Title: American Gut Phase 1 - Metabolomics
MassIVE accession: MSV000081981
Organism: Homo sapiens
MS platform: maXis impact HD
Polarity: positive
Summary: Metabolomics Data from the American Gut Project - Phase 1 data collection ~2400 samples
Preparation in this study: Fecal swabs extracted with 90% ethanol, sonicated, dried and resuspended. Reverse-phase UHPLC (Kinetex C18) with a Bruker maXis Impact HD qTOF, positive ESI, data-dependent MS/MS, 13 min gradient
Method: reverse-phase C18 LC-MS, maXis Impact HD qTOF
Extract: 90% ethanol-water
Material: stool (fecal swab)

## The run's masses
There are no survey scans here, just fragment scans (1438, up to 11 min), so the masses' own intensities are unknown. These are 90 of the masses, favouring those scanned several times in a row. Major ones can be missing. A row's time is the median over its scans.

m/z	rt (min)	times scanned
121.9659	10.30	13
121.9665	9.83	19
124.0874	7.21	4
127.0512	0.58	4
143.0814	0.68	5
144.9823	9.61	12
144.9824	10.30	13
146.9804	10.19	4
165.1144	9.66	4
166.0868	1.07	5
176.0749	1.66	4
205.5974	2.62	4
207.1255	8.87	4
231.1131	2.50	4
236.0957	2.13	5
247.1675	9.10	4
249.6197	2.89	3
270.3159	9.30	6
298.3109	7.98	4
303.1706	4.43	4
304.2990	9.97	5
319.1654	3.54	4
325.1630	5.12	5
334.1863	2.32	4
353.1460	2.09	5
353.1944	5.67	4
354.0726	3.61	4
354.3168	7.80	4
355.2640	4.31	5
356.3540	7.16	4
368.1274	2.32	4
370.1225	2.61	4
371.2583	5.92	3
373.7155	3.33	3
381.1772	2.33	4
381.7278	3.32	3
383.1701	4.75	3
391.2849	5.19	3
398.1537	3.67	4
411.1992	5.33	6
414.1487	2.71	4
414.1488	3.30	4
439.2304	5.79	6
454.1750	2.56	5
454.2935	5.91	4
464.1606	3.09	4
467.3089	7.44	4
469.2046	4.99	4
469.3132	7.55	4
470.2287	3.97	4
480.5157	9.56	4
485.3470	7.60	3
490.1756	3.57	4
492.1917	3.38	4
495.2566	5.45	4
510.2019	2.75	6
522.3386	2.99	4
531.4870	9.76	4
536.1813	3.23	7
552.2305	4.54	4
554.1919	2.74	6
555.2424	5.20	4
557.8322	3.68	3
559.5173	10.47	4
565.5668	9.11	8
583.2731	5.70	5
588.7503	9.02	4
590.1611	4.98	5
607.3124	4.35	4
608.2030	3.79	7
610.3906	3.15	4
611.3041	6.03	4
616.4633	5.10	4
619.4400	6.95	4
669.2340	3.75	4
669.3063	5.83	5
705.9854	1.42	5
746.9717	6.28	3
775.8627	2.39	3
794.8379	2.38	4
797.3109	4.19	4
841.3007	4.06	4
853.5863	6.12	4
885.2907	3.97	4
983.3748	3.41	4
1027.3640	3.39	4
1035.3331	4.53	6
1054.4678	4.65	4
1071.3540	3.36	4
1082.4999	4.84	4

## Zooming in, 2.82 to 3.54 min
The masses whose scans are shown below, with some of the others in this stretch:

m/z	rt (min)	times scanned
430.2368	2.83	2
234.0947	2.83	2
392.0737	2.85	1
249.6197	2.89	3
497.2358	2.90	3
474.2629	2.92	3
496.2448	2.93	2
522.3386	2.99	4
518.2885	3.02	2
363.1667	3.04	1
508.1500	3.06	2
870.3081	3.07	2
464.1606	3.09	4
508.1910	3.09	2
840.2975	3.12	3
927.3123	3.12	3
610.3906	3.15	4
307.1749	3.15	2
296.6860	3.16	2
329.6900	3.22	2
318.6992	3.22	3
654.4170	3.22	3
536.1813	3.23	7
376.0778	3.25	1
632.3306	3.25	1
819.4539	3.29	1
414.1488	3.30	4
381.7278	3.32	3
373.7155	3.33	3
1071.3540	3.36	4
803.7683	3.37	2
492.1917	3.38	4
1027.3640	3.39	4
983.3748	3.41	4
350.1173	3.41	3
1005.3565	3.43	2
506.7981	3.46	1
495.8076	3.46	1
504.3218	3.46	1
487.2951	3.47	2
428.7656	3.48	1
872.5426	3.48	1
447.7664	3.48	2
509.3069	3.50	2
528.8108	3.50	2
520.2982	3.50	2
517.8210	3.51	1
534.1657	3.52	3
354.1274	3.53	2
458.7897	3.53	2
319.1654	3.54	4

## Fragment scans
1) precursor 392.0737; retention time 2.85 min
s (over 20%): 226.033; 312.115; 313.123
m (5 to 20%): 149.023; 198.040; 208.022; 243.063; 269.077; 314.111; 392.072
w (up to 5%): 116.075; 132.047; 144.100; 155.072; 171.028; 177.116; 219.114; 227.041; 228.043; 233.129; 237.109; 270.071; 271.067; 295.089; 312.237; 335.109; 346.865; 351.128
Likely formula C17H17N3O4S2 ([M+H]+, ion C17H18N3O4S2+). (p = 0.75).
Fragment ions:
- m/z 132.047 C5H10NOS+
- m/z 149.023 C8H5O3+
- m/z 198.040 C9H12NS2+ loss of C8H6N2O4
- m/z 226.033 C13H8NOS+ loss of C4H10N2O3S
- m/z 312.115 C17H18N3OS+ loss of SO3
- m/z 392.072 C17H18N3O4S2+ (precursor)
Structure candidates for C17H17N3O4S2 [M+H]+, most likely first:
- O=S(=O)(O)Oc1ccc2c(c1)Sc1ccccc1C(N1CCNCC1)=N2 (in silico) 0.21
- something else 0.79

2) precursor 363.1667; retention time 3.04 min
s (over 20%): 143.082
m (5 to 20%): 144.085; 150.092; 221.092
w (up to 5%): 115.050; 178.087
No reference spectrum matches. Ranked ion formulas (unconfirmed): C17H23N4O5+, score 0.28. By mass alone: 150.092 C9H12NO+.

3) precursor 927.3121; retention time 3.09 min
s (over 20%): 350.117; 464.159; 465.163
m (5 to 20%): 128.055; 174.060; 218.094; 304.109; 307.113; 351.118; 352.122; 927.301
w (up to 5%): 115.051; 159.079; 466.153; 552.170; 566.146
Likely formula C20H25N5O6S ([2M+H]+, ion C40H51N10O12S2+). (p = 0.85). Likely class: Carboxylic acids and derivatives. This ion alone may not settle the call.
Fragment ions:
- m/z 115.051 C4H7N2O2+
- m/z 218.094 C8H16N3O2S+
- m/z 927.301 C40H51N10O12S2+ (precursor)

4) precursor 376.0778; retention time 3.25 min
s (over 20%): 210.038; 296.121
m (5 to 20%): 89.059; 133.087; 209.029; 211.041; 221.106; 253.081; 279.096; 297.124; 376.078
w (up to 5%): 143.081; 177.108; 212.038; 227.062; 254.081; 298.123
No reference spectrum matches. Ranked ion formulas (unconfirmed): C17H18N3O3S2+, score 0.54. If right, neutral C17H17N3O3S2, [M+H]+. If C17H18N3O3S2+: fragment formulas: 296.121 C17H18N3S+, 279.096 C17H15N2S+, 221.106 C15H13N2+, 209.029 C7H13O3S2+, 143.081 C6H11N2O2+. Losses from the precursor: SO3 to 296.121.

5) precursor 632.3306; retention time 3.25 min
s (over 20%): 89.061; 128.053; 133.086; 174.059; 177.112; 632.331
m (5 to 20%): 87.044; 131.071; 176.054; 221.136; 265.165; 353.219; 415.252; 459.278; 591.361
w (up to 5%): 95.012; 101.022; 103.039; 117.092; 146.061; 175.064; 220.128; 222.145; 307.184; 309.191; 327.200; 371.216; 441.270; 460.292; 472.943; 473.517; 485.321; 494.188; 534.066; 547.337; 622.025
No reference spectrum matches. No formula scored well. By mass alone: 133.086 C6H13O3+, 103.039 C4H7O3+, 87.044 C4H7O2+. Often a marker: 133.086 (polyethylene glycol unit); isomers are possible.

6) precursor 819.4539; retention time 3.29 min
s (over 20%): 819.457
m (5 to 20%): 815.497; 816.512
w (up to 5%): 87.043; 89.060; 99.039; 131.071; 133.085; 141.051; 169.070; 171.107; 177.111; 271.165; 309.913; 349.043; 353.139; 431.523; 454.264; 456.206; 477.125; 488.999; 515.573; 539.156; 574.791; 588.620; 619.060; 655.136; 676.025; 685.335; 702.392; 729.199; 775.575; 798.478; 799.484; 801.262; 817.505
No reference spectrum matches. No formula scored well. By mass alone: 131.071 C6H11O3+, 89.060 C4H9O2+, 87.043 C4H7O2+. Often a marker: 89.060 (polyethylene glycol unit); isomers are possible.

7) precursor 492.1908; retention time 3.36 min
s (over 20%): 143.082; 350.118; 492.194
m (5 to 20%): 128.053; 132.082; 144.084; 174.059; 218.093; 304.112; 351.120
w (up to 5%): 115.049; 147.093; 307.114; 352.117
Likely CCN1CCN(C(=O)NC(C(=O)NCC2NC(C(=O)O)C(C)(C)S2)c2ccccc2)C(=O)C1=O (C22H29N5O6S, [M+H]+). (p = 0.77).
Fragment ions:
- m/z 128.053 C6H10NS+
- m/z 174.059 C7H12NO2S+ (piece *CC1NC(C(=O)O)C(C)(C)S1)
- m/z 218.093 C11H12N3O2+
- m/z 352.117 C20H18NO5+
- m/z 492.194 C22H30N5O6S+ (precursor)
Structure candidates for C22H29N5O6S [M+H]+, most likely first:
- CCN1CCN(C(=O)NC(C(=O)NCC2NC(C(=O)O)C(C)(C)S2)c2ccccc2)C(=O)C1=O 0.77
- something else 0.23

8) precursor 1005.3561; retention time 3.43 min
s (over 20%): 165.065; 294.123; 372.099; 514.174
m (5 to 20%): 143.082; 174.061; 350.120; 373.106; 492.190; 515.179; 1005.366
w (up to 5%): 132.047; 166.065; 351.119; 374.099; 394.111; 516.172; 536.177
Comes out with scan 7, and together they fit one molecule, C22H29N5O6S, as [M+H]+ there and [2M+Na]+ here. So this ion is probably C44H58N10NaO12S2+.

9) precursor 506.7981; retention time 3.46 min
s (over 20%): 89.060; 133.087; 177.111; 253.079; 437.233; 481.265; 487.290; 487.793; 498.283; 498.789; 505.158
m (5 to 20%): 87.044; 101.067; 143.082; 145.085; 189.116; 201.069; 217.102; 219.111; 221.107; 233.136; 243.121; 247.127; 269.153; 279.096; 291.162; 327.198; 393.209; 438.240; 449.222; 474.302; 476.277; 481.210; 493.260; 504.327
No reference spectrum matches. No formula scored well. By mass alone: 89.060 C4H9O2+, 87.044 C4H7O2+. Often a marker: 89.060 (polyethylene glycol unit); isomers are possible.

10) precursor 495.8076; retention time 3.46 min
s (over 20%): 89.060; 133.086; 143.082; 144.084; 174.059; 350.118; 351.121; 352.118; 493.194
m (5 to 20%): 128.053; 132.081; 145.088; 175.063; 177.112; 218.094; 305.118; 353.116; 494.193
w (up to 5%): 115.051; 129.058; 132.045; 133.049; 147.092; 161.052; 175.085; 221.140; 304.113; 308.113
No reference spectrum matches. No formula scored well. By mass alone: 133.086 C6H13O3+, 132.081 C9H10N+, 89.060 C4H9O2+. Often a marker: 133.086 (polyethylene glycol unit), 89.060 (polyethylene glycol unit); isomers are possible.

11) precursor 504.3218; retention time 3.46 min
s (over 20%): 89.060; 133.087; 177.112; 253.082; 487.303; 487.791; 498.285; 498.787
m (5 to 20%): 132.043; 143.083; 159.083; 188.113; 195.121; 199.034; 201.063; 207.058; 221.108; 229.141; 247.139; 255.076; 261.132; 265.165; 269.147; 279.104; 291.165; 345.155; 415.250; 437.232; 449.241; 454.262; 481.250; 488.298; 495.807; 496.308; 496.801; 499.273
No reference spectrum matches. No formula scored well. By mass alone: 133.087 C6H13O3+, 89.060 C4H9O2+. Often a marker: 133.087 (polyethylene glycol unit), 89.060 (polyethylene glycol unit); isomers are possible.

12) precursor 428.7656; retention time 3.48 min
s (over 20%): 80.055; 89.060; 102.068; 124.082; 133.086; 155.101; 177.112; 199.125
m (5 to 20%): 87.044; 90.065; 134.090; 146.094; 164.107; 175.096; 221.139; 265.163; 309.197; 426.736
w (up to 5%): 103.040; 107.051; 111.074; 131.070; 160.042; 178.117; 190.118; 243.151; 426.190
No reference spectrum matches. No formula scored well. By mass alone: 89.060 C4H9O2+, 87.044 C4H7O2+. Often a marker: 89.060 (polyethylene glycol unit); isomers are possible.

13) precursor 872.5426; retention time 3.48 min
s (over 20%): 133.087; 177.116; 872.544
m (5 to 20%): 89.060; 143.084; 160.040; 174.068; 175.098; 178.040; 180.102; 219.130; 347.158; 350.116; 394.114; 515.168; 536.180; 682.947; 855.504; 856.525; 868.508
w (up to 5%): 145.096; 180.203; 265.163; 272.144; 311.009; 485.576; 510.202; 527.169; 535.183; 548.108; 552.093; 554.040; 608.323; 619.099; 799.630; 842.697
Ion formula probably C38H82NO20+. (p = 0.75).
Fragment ions:
- m/z 89.060 C4H9O2+
- m/z 133.087 C6H13O3+
- m/z 174.068 C11H10O2+•
- m/z 180.102 C10H14NO2+
- m/z 265.163 C12H25O6+
- m/z 272.144 C20H18N+
- m/z 347.158 C15H25NO8+•
- m/z 350.116 C24H16NO2+
- m/z 394.114 C18H20NO9+
- m/z 872.544 C38H82NO20+ (precursor)

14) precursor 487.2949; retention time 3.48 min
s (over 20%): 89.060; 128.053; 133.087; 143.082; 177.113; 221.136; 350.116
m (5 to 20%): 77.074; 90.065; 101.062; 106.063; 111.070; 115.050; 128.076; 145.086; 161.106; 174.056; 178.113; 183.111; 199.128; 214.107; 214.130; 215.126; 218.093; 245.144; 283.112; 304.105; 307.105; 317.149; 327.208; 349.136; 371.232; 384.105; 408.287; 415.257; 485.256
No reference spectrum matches. No formula scored well. By mass alone: 145.086 C7H13O3+, 89.060 C4H9O2+. Often a marker: 89.060 (polyethylene glycol unit); isomers are possible.

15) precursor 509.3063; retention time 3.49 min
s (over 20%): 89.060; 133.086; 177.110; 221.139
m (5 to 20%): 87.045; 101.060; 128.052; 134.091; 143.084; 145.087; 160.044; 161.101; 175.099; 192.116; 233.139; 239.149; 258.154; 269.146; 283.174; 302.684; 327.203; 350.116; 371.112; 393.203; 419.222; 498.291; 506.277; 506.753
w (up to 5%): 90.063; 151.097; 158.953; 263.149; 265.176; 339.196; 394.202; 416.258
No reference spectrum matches. No formula scored well. By mass alone: 133.086 C6H13O3+, 101.060 C5H9O2+, 89.060 C4H9O2+. Often a marker: 133.086 (polyethylene glycol unit), 89.060 (polyethylene glycol unit); isomers are possible.

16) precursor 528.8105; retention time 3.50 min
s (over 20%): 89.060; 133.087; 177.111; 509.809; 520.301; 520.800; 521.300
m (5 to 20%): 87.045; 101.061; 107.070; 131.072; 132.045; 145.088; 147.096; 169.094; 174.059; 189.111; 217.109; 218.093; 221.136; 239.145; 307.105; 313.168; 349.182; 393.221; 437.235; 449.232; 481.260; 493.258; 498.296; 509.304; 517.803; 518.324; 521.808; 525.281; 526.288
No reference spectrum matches. No formula scored well. By mass alone: 107.070 C4H11O3+, 89.060 C4H9O2+. Often a marker: 89.060 (polyethylene glycol unit); isomers are possible.

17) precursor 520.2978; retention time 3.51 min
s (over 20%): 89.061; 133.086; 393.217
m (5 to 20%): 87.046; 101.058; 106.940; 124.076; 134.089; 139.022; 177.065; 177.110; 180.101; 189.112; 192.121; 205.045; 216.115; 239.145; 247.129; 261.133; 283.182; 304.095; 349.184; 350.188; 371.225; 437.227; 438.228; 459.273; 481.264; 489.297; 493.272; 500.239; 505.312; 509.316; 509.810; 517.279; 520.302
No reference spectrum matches. No formula scored well. By mass alone: 133.086 C6H13O3+, 124.076 C7H10NO+. Often a marker: 133.086 (polyethylene glycol unit); isomers are possible.

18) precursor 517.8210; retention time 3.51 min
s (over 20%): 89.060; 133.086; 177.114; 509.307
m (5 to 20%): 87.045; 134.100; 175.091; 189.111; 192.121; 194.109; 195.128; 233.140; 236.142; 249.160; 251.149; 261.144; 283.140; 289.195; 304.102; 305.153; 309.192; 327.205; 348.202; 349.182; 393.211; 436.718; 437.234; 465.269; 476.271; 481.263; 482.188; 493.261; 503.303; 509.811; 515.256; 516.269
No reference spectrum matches. No formula scored well. By mass alone: 133.086 C6H13O3+, 89.060 C4H9O2+, 87.045 C4H7O2+. Often a marker: 133.086 (polyethylene glycol unit), 89.060 (polyethylene glycol unit); isomers are possible.

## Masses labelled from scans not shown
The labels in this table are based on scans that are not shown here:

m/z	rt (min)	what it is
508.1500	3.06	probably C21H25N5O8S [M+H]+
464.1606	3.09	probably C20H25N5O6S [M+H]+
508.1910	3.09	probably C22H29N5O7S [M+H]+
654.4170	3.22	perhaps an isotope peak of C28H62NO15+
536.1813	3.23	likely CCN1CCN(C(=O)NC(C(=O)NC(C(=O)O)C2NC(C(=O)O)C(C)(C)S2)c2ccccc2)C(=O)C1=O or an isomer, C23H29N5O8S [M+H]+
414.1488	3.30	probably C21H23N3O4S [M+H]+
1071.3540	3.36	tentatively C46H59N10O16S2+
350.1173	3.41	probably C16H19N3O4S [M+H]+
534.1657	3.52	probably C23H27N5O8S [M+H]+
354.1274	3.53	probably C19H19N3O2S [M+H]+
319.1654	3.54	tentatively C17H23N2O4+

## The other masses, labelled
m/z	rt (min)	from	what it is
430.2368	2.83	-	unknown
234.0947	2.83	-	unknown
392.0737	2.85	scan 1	probably C17H17N3O4S2 [M+H]+
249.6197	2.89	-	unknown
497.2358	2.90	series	probably a PEG-type polymer or detergent, in a series 44.026 Da apart in neutral mass
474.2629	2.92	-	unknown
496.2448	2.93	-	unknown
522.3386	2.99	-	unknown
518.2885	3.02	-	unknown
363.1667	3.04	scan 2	unknown
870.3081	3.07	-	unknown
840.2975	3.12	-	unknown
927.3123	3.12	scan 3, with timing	probably [2M+H]+ of the molecule that gives 464.1606 (C20H25N5O6S)
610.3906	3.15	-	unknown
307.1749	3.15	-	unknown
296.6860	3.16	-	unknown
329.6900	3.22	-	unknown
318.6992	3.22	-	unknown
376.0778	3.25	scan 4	unknown
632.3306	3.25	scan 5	unknown
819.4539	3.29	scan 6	unknown
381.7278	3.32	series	probably a PEG-type polymer or detergent, in a series 44.026 Da apart in neutral mass
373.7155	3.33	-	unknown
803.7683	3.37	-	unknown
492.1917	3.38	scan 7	likely CCN1CCN(C(=O)NC(C(=O)NCC2NC(C(=O)O)C(C)(C)S2)c2ccccc2)C(=O)C1=O, C22H29N5O6S [M+H]+
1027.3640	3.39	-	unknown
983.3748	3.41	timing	probably [2M+H]+ of the molecule that gives 492.1917 (C22H29N5O6S)
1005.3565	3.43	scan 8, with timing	probably [2M+Na]+ of the molecule that gives 492.1917 (C22H29N5O6S)
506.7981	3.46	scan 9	unknown
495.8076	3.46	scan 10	unknown
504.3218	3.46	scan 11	unknown
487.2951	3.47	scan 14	unknown
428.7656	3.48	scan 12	unknown
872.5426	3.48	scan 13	tentatively C38H82NO20+
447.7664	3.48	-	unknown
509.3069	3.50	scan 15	unknown
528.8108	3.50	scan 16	unknown
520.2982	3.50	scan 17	unknown
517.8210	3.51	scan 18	unknown
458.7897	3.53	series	probably a PEG-type polymer or detergent, in a series 44.026 Da apart in neutral mass

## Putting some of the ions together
- At 3.09 min, 2 masses probably come from one molecule, C20H25N5O6S: 464.1606 [M+H]+ and 927.3123 [2M+H]+.
- At 3.38 min, 3 masses probably come from one molecule, likely CCN1CCN(C(=O)NC(C(=O)NCC2NC(C(=O)O)C(C)(C)S2)c2ccccc2)C(=O)C1=O (C22H29N5O6S): 492.1917 [M+H]+, 983.3748 [2M+H]+ and 1005.3565 [2M+Na]+.